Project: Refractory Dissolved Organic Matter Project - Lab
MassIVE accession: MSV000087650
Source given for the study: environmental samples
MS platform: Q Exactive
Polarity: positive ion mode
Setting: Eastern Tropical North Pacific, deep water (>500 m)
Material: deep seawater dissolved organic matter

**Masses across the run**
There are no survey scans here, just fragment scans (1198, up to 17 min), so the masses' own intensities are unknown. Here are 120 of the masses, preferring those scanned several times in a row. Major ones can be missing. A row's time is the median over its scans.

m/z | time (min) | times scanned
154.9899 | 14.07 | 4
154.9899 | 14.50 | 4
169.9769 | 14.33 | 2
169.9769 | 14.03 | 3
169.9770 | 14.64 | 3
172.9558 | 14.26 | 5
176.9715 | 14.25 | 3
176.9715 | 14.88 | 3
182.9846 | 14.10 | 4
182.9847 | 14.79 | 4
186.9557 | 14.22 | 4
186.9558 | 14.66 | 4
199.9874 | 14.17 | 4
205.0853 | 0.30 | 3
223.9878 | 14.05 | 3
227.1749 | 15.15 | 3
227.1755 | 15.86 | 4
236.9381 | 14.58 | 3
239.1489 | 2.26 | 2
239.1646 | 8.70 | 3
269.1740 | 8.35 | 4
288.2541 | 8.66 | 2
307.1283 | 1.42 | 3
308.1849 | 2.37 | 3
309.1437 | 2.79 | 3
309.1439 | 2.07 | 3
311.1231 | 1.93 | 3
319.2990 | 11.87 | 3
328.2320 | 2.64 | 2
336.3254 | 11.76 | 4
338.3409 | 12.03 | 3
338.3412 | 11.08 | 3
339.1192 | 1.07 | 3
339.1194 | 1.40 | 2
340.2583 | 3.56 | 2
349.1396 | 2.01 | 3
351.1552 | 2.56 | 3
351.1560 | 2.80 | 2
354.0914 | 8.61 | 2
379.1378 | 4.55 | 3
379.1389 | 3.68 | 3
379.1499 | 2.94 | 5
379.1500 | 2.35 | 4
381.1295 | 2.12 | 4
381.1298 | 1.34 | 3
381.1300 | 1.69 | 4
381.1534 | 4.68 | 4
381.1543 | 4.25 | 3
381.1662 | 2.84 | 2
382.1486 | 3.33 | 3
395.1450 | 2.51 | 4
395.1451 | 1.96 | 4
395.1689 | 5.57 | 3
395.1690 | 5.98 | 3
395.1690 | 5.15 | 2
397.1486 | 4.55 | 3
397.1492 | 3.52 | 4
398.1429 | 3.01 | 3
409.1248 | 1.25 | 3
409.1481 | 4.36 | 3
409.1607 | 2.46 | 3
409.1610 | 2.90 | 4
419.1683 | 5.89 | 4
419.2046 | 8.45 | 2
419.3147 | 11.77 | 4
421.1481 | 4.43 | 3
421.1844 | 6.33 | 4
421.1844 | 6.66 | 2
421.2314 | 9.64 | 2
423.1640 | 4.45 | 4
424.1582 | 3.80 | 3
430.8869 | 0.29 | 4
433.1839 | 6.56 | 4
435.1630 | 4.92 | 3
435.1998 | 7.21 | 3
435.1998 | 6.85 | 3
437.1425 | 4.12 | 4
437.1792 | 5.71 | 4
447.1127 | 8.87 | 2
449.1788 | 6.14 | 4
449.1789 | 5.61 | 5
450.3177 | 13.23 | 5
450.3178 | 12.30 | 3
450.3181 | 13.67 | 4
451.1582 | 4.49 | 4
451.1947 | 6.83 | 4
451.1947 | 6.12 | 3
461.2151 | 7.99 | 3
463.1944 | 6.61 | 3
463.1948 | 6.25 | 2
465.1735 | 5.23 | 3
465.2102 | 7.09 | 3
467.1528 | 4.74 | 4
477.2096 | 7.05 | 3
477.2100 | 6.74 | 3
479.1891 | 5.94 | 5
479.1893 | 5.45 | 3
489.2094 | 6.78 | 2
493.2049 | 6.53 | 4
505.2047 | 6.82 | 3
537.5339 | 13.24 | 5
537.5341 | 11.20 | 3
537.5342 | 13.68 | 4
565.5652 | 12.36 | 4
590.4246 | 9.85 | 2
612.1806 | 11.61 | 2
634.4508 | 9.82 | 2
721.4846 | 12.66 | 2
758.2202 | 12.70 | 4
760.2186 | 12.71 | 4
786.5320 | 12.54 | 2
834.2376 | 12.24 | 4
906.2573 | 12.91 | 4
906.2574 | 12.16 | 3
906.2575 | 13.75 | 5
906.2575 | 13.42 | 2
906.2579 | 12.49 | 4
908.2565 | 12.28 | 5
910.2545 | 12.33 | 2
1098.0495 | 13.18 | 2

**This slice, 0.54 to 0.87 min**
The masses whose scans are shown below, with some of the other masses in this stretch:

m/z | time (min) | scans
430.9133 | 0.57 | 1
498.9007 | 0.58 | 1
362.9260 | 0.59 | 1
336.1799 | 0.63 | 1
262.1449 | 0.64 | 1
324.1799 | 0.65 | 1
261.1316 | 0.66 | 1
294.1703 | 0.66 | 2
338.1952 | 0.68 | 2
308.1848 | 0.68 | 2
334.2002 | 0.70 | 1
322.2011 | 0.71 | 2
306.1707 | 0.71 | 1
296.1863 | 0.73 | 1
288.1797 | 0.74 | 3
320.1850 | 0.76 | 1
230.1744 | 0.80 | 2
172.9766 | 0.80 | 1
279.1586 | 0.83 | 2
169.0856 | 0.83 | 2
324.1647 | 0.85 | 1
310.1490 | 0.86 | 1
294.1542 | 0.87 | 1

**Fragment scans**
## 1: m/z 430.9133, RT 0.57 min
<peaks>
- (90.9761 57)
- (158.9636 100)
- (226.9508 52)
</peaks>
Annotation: Likely salt cluster ion. Estimated probability 0.84.

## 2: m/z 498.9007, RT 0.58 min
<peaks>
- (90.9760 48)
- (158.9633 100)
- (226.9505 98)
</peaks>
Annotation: Likely salt cluster ion. Estimated probability 0.96.

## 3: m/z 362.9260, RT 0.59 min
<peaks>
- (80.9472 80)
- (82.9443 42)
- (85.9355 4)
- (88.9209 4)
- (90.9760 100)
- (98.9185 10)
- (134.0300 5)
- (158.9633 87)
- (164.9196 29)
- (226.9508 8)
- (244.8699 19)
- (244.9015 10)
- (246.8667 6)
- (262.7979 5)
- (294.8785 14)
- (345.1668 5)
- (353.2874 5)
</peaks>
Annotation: Likely salt cluster ion. Estimated probability 0.80.

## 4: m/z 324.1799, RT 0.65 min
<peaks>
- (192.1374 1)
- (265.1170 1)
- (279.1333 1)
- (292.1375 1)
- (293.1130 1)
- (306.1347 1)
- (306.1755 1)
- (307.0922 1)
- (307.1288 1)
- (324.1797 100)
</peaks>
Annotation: Precursor loses C5H8O4 to 192.1374. Ion formula probably C17H26NO5+. A better scan would help confirm this.

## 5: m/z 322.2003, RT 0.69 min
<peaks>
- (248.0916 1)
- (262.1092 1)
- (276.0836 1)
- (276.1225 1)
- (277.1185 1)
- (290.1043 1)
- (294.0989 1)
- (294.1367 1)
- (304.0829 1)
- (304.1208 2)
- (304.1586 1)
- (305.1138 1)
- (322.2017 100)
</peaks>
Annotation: Ion formula probably C18H28NO4+. A better scan would help confirm this.

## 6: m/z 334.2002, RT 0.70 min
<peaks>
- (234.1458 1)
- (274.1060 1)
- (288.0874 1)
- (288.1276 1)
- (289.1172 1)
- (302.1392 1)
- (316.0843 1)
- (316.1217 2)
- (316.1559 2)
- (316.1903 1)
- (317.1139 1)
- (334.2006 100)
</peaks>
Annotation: Ion formula probably C19H28NO4+. A better scan would help confirm this.

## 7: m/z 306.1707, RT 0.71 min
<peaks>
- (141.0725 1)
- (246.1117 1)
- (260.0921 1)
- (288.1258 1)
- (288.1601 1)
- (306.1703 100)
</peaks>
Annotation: Precursor loses H2O to 288.1601. Ion formula probably C17H24NO4+. A better scan would help confirm this.

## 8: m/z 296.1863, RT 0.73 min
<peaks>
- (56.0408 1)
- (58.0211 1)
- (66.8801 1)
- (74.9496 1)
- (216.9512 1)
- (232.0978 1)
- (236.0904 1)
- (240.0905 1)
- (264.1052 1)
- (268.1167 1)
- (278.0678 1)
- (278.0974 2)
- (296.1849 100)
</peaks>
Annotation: Ion formula probably C16H26NO4+. A better scan would help confirm this.

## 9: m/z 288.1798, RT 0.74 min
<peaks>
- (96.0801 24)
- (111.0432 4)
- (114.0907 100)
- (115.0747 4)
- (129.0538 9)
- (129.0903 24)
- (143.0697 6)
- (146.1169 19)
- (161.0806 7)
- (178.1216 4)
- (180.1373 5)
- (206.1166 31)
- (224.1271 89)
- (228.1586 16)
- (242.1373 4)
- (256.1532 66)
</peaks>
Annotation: Ion C14H26NO5+, likely [M+H]+ of C14H25NO5; structure open. Estimated probability 1.00.
Structure candidates for C14H25NO5 [M+H]+, most likely first:
- COC(=O)CCCCCNC(=O)CCCCCC(=O)O (in silico), p=10%
- COC(=O)CCCCCNC(=O)CCCCC(=O)OC (in silico), p=5%
- not listed, p=85%

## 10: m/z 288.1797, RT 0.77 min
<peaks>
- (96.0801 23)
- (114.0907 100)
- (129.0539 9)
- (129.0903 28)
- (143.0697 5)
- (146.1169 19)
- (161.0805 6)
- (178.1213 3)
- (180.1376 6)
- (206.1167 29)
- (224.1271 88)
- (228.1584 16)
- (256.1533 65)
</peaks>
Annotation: Ion C14H26NO5+, likely [M+H]+ of C14H25NO5; structure open. Estimated probability 1.00.
Structure candidates for C14H25NO5 [M+H]+, most likely first:
- COC(=O)CCCCCNC(=O)CCCCCC(=O)O (in silico), p=10%
- COC(=O)CCCCCNC(=O)CCCCC(=O)OC (in silico), p=5%
- not listed, p=85%

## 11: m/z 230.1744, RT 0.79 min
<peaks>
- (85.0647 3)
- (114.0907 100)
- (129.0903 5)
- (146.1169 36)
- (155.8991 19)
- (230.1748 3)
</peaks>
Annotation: Ion C12H24NO3+, likely [M+H]+ of C12H23NO3; structure open. Estimated probability 0.94.
Structure candidates for C12H23NO3 [M+H]+, most likely first:
- methyl 6-(pentanoylamino)hexanoate, CCCCC(=O)NCCCCCC(=O)OC, p=19%
- 6-(hexanoylamino)hexanoic acid, CCCCCC(=O)NCCCCCC(=O)O, p=10%
- methyl 6-(3-methylbutanoylamino)hexanoate, COC(=O)CCCCCNC(=O)CC(C)C, p=9%
- not listed, p=62%

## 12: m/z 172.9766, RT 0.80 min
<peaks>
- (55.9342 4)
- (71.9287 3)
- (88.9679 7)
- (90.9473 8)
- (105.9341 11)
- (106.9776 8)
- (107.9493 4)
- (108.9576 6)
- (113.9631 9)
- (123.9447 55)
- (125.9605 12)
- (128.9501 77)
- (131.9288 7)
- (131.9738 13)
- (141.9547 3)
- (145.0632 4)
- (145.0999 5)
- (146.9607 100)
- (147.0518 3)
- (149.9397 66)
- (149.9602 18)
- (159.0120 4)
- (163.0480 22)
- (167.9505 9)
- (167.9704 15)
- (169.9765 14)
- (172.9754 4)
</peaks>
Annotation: Likely inorganic or metal-containing ion. Estimated probability 0.80.

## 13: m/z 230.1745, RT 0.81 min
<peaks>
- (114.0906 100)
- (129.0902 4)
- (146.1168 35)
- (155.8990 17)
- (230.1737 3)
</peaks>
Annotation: Ion C12H24NO3+, likely [M+H]+ of C12H23NO3; structure open. Estimated probability 0.95.
Structure candidates for C12H23NO3 [M+H]+, most likely first:
- methyl 6-(pentanoylamino)hexanoate, CCCCC(=O)NCCCCCC(=O)OC, p=19%
- 6-(hexanoylamino)hexanoic acid, CCCCCC(=O)NCCCCCC(=O)O, p=10%
- methyl 6-(3-methylbutanoylamino)hexanoate, COC(=O)CCCCCNC(=O)CC(C)C, p=9%
- not listed, p=62%

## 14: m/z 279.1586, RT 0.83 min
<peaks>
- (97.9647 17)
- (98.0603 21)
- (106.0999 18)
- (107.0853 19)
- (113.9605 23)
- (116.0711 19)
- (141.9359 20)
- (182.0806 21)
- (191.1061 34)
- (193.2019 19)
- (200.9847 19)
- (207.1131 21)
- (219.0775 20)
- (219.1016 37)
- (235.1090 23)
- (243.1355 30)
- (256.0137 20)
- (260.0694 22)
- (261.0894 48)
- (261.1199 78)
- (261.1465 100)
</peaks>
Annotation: Precursor loses H2O to 261.1465. The ion is C16H23O4+.

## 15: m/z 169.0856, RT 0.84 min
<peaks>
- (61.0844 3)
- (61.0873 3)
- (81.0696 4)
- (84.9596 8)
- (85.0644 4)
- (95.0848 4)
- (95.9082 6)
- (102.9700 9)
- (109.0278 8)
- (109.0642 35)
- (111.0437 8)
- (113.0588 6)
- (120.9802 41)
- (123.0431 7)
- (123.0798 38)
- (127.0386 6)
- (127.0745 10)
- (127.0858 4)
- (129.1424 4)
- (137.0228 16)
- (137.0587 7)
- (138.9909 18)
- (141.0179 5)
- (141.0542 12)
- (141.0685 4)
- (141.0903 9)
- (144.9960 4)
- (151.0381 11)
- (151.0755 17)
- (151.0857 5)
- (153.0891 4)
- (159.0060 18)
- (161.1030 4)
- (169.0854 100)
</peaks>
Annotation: Precursor loses H2O to 151.0755, C2H4 to 141.0542, CH2O2 to 123.0798, C2H4O2 to 109.0642. Ion C9H13O3+, likely [M+H]+ of C9H12O3; structure open. Estimated probability 0.80.

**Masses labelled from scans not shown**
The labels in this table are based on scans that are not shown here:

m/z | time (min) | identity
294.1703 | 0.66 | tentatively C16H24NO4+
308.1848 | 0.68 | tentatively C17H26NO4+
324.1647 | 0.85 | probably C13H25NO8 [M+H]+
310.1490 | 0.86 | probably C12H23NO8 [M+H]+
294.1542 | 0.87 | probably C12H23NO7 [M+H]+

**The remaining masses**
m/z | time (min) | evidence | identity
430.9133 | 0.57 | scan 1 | probably a salt cluster ion
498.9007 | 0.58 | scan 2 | probably a salt cluster ion
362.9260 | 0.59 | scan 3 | probably a salt cluster ion
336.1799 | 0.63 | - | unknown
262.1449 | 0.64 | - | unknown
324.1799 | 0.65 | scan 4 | tentatively C17H26NO5+
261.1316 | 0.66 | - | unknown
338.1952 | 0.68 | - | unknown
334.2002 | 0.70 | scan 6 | tentatively C19H28NO4+
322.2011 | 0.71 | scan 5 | tentatively C18H28NO4+
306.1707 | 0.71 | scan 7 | tentatively C17H24NO4+
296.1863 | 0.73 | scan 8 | tentatively C16H26NO4+
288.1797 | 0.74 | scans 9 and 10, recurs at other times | probably C14H25NO5 [M+H]+ (perhaps background, or a peak's tail)
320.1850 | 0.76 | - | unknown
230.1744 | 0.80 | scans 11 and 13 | probably C12H23NO3 [M+H]+
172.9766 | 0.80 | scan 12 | probably an inorganic or metal-containing ion
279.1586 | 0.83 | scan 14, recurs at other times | probably C16H23O4+ (perhaps background, or a peak's tail)
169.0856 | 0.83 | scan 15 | probably C9H12O3 [M+H]+